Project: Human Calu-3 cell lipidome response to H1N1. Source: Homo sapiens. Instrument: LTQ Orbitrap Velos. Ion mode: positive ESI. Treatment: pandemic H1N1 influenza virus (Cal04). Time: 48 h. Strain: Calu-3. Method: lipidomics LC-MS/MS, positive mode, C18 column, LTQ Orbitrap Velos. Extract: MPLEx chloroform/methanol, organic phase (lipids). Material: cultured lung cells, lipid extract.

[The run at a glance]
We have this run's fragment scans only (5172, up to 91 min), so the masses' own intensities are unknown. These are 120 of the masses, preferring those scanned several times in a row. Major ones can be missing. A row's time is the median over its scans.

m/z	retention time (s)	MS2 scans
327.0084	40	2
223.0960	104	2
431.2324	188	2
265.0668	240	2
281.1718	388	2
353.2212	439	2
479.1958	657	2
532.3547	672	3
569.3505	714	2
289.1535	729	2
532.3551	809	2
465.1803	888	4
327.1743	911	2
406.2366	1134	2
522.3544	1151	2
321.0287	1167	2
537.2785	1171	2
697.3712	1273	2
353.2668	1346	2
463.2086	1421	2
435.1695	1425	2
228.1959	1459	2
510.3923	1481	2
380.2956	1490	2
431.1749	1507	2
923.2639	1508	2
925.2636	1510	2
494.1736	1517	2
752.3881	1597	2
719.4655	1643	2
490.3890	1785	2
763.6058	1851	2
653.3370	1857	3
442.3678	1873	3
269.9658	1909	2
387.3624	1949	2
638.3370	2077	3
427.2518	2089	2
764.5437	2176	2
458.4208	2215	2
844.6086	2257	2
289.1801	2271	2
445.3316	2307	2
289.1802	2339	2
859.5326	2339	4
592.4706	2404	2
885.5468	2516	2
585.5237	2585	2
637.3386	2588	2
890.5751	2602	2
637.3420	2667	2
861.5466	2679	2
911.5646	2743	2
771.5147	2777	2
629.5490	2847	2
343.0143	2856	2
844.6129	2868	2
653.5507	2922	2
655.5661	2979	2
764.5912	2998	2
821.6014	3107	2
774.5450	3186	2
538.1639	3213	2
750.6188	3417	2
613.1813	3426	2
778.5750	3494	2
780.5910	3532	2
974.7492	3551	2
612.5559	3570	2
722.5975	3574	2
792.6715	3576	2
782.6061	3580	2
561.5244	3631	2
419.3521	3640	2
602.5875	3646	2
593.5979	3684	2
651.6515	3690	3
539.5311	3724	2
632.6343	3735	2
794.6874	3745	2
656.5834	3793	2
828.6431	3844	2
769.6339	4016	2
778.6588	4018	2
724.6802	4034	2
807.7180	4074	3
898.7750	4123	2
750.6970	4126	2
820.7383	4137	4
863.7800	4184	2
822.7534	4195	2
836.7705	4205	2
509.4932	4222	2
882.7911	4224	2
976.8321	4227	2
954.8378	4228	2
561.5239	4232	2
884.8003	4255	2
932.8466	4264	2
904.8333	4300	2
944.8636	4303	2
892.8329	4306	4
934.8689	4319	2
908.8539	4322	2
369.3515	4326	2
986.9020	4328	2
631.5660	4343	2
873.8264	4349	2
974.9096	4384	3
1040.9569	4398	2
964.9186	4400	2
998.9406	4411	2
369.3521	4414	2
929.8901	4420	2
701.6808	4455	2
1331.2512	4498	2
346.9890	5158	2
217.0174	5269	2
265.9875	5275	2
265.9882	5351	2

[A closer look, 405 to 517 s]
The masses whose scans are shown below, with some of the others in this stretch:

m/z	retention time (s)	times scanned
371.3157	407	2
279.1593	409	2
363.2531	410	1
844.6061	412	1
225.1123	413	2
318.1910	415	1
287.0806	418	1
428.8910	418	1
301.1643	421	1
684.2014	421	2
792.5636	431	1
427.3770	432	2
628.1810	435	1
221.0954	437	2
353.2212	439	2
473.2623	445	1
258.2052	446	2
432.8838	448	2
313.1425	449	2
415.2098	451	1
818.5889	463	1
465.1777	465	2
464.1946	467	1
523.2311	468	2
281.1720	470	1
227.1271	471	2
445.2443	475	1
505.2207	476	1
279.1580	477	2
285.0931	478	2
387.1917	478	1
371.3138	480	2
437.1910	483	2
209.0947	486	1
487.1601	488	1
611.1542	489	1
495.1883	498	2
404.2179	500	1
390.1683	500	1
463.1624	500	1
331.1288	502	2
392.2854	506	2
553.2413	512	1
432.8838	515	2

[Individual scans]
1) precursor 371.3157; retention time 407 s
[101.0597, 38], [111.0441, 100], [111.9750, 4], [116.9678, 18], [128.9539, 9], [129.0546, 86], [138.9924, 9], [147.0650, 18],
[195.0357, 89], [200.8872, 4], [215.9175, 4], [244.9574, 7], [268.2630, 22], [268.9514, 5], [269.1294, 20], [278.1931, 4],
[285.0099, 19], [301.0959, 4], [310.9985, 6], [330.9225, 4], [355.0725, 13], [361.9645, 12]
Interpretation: [M+H]+ of C22H42O4; a weak lead is Di(2-ethylhexyl) adipate, CCCCC(CC)COC(=O)CCCCC(=O)OCC(CC)CCCC or something close to it. Estimated probability 0.69. Class: Fatty Acyls.
Structure candidates for C22H42O4 [M+H]+, most likely first: Di(2-ethylhexyl) adipate, CCCCC(CC)COC(=O)CCCCC(=O)OCC(CC)CCCC: 0.38; Dioctyl adipate, CCCCCCCCOC(=O)CCCCC(=O)OCCCCCCCC: 0.05; other: 0.57
Assigned peaks: 147.0650 C6H11O4+; 129.0546 C6H9O3+; 111.0441 C6H7O2+; 101.0597 C5H9O2+

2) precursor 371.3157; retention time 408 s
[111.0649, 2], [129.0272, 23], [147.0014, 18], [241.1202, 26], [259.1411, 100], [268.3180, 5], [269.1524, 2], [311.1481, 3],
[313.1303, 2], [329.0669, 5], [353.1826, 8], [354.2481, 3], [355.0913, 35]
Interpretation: Ion formula C22H43O4+; adduct and structure open. This scan alone may not settle the call. Much of the strong signal is not assigned to this ion.

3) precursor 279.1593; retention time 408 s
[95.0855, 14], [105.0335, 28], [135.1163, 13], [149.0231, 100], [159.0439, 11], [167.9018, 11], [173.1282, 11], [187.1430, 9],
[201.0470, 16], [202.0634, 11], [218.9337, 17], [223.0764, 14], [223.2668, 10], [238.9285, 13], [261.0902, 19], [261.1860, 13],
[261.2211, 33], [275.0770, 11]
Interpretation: Likely formula C16H22O4 ([M+H]+, ion C16H23O4+).

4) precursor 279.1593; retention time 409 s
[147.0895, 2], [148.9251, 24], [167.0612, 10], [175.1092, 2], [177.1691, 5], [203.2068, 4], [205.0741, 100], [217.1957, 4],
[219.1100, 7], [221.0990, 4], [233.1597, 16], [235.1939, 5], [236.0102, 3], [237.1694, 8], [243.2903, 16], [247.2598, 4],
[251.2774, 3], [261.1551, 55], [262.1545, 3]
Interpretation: Ion formula C16H23O4+; adduct and structure open. This scan alone may not settle the call. Much of the strong signal is not assigned to this ion.

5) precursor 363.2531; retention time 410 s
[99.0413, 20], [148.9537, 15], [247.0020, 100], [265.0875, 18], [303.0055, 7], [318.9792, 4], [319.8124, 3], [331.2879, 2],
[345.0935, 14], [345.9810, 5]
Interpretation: Ion formula probably C22H35O4+. This scan alone may not settle the call. Much of the strong signal is not assigned to this ion.

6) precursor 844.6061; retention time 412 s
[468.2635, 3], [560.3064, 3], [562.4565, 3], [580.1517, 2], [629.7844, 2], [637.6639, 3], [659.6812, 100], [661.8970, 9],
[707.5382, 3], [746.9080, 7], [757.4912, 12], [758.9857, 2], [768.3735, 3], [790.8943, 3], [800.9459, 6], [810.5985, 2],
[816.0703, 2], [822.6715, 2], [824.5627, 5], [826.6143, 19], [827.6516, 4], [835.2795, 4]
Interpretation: Ion formula probably C46H87NO10P+. This scan alone may not settle the call. Much of the strong signal is not assigned to this ion.

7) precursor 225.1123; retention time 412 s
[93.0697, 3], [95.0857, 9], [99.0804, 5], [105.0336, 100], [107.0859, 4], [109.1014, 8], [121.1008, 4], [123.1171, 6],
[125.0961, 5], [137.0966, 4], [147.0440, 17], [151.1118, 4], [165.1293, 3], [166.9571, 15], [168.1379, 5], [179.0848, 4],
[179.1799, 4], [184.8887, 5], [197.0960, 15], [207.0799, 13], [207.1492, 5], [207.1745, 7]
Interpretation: Ion formula probably C12H17O4+. Estimated probability 0.70.
Assigned peaks: 151.1118 C10H15O+ (loss of C2H2O3); 147.0440 C9H7O2+; 125.0961 C8H13O+ (loss of C4H4O3); 123.1171 C9H15+ (loss of C3H2O4); 121.1008 C9H13+ (loss of C3H4O4); 109.1014 C8H13+ (loss of C4H4O4); 105.0336 C7H5O+ (loss of C5H12O3); 99.0804 C6H11O+ (loss of C6H6O3); 95.0857 C7H11+ (loss of C5H6O4)

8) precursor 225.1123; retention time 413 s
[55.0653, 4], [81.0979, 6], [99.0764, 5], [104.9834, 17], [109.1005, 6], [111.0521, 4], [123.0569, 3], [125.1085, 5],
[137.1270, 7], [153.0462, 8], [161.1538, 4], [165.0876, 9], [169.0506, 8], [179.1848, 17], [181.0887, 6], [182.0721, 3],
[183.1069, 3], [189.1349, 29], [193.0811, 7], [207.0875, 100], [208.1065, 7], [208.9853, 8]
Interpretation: Ion formula probably C12H17O4+. This spectrum alone may not be enough to confirm it. Much of the strong signal is not assigned to this ion.

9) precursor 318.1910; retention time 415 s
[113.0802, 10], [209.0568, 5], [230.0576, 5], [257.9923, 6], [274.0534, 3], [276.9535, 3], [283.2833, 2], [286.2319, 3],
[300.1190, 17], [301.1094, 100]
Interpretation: Ion formula probably C15H28NO6+. This scan alone may not settle the call. Much of the strong signal is not assigned to this ion.

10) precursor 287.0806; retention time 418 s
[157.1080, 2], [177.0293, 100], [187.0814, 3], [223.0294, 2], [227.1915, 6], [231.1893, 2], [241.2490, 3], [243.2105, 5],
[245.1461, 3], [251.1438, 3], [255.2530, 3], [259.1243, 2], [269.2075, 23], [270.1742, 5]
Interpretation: Ion formula probably C9H21O6P2+. This scan alone may not settle the call. Much of the strong signal is not assigned to this ion.

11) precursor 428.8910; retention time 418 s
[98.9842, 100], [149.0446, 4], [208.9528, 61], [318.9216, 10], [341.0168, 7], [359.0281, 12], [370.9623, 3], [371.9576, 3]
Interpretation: Likely Tris(1,3-dichloro-2-propyl) phosphate, O=P(OC(CCl)CCl)(OC(CCl)CCl)OC(CCl)CCl or a close isomer (C9H15Cl6O4P, [M+H]+). Estimated probability 0.77. Class: Organic phosphoric acids and derivatives.
Structure candidates for C9H15Cl6O4P [M+H]+, most likely first: Tris(1,3-dichloro-2-propyl) phosphate, O=P(OC(CCl)CCl)(OC(CCl)CCl)OC(CCl)CCl: 0.40; other: 0.60
Assigned peaks: 208.9528 C3H8Cl2O4P+

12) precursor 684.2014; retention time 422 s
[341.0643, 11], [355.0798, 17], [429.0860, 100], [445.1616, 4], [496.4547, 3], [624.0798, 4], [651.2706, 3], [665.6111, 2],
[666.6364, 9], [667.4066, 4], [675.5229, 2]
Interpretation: Reads as siloxane background ion. Estimated probability 0.95.

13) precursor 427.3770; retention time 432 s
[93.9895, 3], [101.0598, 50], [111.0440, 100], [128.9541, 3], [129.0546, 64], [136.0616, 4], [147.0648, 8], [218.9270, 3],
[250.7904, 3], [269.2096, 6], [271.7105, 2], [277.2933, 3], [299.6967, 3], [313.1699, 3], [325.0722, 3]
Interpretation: Likely formula C26H50O4 ([M+H]+, ion C26H51O4+). Estimated probability 0.99. Class: Fatty Acyls.
Structure candidates for C26H50O4 [M+H]+, most likely first: bis(8-methylnonyl) hexanedioate, CC(C)CCCCCCCOC(=O)CCCCC(=O)OCCCCCCCC(C)C: 0.21; didecyl hexanedioate, CCCCCCCCCCOC(=O)CCCCC(=O)OCCCCCCCCCC: 0.08; bis(5-methyl-2-propan-2-ylhexyl) hexanedioate, CC(C)CCC(COC(=O)CCCCC(=O)OCC(CCC(C)C)C(C)C)C(C)C: 0.03; other: 0.68
Assigned peaks: 269.2096 C16H29O3+ (loss of C10H22O); 147.0648 C6H11O4+; 129.0546 C6H9O3+; 111.0440 C6H7O2+; 101.0598 C5H9O2+

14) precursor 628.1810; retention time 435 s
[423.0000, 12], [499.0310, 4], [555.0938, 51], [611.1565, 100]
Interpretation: Mass differences fit NH3 to 611.1565. Tentative formulas, best first: C34H30NO11+, score 0.71. The first would be C34H26O11 as [M+NH4]+. If C34H30NO11+: fragments: 611.1565 C34H27O11+, 555.0938 C30H19O11+. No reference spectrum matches.

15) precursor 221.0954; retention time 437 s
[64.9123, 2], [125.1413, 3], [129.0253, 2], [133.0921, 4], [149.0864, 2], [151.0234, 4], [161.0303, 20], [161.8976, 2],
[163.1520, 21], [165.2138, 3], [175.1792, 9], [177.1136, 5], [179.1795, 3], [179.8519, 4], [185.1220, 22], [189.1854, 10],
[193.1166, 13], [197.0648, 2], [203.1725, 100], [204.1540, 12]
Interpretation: Ion formula probably C16H13O+. This scan alone may not settle the call. Much of the strong signal is not assigned to this ion.

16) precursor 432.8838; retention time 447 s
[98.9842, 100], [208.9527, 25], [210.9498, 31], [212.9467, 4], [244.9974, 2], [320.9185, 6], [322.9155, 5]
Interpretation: Reads as inorganic or metal-containing ion. Estimated probability 0.80.

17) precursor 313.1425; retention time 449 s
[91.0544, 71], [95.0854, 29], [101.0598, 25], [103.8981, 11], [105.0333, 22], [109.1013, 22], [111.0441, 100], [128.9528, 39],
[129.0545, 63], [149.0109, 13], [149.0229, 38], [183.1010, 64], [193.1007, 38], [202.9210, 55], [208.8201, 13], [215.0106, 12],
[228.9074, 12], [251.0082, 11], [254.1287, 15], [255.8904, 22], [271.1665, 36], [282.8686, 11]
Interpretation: Likely formula C19H20O4 ([M+H]+, ion C19H21O4+). Estimated probability 0.84.
Assigned peaks: 193.1007 C15H13+ (loss of C4H8O4); 183.1010 C10H15O3+ (loss of C9H6O); 149.0229 C8H5O3+ (loss of C11H16O); 129.0545 C6H9O3+ (loss of C13H12O); 111.0441 C6H7O2+; 109.1013 C8H13+; 105.0333 C7H5O+; 101.0598 C5H9O2+; 95.0854 C7H11+; 91.0544 C7H7+

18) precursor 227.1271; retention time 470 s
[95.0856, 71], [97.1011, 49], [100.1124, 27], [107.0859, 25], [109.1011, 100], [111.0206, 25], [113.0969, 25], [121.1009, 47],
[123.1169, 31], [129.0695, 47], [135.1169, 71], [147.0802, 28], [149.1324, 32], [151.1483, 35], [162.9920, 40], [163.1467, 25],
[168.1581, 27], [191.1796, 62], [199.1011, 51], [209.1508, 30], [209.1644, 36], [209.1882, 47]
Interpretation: Likely formula C12H18O4 ([M+H]+, ion C12H19O4+). Estimated probability 0.74.
Assigned peaks: 149.1324 C11H17+ (loss of CH2O4); 147.0802 C10H11O+; 135.1169 C10H15+ (loss of C2H4O4); 129.0695 C10H9+; 123.1169 C9H15+ (loss of C3H4O4); 121.1009 C9H13+ (loss of C3H6O4); 113.0969 C7H13O+ (loss of C5H6O3); 109.1011 C8H13+ (loss of C4H6O4); 107.0859 C8H11+ (loss of C4H8O4); 97.1011 C7H13+ (loss of C5H6O4); 95.0856 C7H11+ (loss of C5H8O4)

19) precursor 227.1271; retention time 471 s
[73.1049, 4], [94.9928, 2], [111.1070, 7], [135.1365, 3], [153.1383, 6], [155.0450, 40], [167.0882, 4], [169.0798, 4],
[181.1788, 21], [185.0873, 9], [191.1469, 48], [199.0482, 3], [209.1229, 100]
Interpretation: Ion formula probably C12H19O4+. This scan alone may not settle the call. Much of the strong signal is not assigned to this ion.

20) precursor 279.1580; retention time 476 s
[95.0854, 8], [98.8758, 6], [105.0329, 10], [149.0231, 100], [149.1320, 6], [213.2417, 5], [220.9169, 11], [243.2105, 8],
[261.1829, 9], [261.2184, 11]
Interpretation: Likely formula C16H22O4 ([M+H]+, ion C16H23O4+). Estimated probability 0.71. Class: Benzene and substituted derivatives. This scan alone may not settle the call.
Structure candidates for C16H22O4 [M+H]+, most likely first: Dibutyl phthalate, CCCCOC(=O)c1ccccc1C(=O)OCCCC: 0.07; Diisobutyl phthalate, CC(C)COC(=O)c1ccccc1C(=O)OCC(C)C: 0.03; other: 0.90
Assigned peaks: 149.1320 C11H17+ (loss of C5H6O4); 149.0231 C8H5O3+ (loss of C8H18O); 105.0329 C7H5O+ (loss of C9H18O3); 95.0854 C7H11+ (loss of C9H12O4)

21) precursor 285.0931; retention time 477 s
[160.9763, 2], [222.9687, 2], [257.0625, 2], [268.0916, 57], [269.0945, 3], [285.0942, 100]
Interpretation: Tentative formulas, best first: C11H18NaO7+, score 0.37; C17H17O2S+, score 0.11. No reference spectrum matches.

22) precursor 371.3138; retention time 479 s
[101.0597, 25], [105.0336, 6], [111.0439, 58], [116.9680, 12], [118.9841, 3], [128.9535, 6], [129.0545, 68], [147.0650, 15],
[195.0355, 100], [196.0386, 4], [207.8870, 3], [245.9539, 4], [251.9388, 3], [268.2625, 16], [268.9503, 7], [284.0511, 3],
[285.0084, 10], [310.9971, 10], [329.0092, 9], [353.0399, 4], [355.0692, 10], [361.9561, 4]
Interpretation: Ion formula C22H43O4+; adduct and structure open. Estimated probability 0.98. Class: Fatty Acyls.
Assigned peaks: 147.0650 C6H11O4+; 129.0545 C6H9O3+; 111.0439 C6H7O2+; 105.0336 C7H5O+; 101.0597 C5H9O2+

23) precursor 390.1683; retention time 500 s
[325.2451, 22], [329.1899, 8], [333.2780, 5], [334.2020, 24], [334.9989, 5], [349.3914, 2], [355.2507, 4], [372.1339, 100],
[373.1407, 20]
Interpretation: Mass differences fit NH3 to 373.1407. Tentative formulas, best first: C16H28N3O6S+, score 0.23. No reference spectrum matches.

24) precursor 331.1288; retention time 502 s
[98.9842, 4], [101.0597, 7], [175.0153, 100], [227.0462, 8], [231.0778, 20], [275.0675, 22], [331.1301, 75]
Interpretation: Ion formula probably C15H24O6P+. Estimated probability 0.50.
Structure candidates for C15H23O6P [M+H]+, most likely first: CCCCOP(=O)(OCC1(CO)COC1)Oc1ccccc1 (in silico): 0.15; other: 0.85
Assigned peaks: 331.1301 C15H24O6P+ (precursor); 275.0675 C11H16O6P+ (loss of C4H8); 231.0778 C10H16O4P+ (loss of C5H8O2); 227.0462 C10H12O4P+ (loss of C5H12O2); 175.0153 C6H8O4P+ (loss of C9H16O2); 101.0597 C5H9O2+; 98.9842 H4O4P+

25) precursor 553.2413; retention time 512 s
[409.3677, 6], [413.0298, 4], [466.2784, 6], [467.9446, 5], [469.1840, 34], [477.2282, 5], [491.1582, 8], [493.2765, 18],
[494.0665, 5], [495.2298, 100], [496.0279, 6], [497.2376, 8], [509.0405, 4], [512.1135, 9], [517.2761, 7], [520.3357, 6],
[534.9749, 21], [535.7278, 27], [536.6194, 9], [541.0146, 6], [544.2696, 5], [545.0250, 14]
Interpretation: Ion formula probably C29H38NaO9+. Much of the strong signal is not assigned to this ion.

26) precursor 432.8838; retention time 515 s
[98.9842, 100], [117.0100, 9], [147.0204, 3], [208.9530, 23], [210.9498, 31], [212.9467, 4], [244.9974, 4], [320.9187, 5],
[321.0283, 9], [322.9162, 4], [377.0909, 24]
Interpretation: Reads as inorganic or metal-containing ion. Estimated probability 0.80.

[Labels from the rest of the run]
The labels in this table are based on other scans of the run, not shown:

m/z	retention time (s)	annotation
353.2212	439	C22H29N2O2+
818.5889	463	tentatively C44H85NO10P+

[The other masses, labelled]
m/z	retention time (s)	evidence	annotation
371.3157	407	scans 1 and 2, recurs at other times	tentatively Di(2-ethylhexyl) adipate or an isomer, C22H42O4 [M+H]+, usually a lab contaminant (perhaps background, or a peak's tail)
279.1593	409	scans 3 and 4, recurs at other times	probably C16H22O4 [M+H]+ (perhaps background, or a peak's tail)
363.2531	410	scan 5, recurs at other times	tentatively C22H35O4+ (the spectrum may be mixed) (perhaps background, or a peak's tail)
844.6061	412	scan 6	tentatively C46H87NO10P+ (the spectrum may be mixed)
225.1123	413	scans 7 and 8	tentatively C12H17O4+
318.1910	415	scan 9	tentatively C15H28NO6+ (the spectrum may be mixed)
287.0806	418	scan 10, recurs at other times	tentatively C9H21O6P2+ (the spectrum may be mixed) (perhaps background, or a peak's tail)
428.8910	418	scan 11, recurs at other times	likely Tris(1,3-dichloro-2-propyl) phosphate or an isomer, C9H15Cl6O4P [M+H]+, usually a lab contaminant (perhaps background, or a peak's tail)
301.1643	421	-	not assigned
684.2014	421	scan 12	probably a siloxane background ion
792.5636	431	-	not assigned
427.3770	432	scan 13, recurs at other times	probably C26H50O4 [M+H]+ (perhaps background, or a peak's tail)
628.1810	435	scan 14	not assigned
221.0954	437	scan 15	tentatively C16H13O+ (the spectrum may be mixed)
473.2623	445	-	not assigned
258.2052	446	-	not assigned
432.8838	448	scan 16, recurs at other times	probably an inorganic or metal-containing ion (perhaps background, or a peak's tail)
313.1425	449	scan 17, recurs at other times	probably C19H20O4 [M+H]+ (perhaps background, or a peak's tail)
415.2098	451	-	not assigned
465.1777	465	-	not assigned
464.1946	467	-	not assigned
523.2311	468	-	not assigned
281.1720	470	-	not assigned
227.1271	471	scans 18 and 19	probably C12H18O4 [M+H]+
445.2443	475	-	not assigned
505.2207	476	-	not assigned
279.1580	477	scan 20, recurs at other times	probably C16H22O4 [M+H]+ (perhaps background, or a peak's tail)
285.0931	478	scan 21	not assigned
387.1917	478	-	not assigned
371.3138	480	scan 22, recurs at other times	C22H43O4+ (perhaps background, or a peak's tail)
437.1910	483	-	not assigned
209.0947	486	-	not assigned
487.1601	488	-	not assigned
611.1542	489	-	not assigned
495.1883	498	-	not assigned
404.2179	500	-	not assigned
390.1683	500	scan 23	not assigned
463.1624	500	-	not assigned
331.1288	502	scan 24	tentatively C15H24O6P+
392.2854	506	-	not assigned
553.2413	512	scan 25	tentatively C29H38NaO9+ (the spectrum may be mixed)
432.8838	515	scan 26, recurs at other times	probably an inorganic or metal-containing ion (perhaps background, or a peak's tail)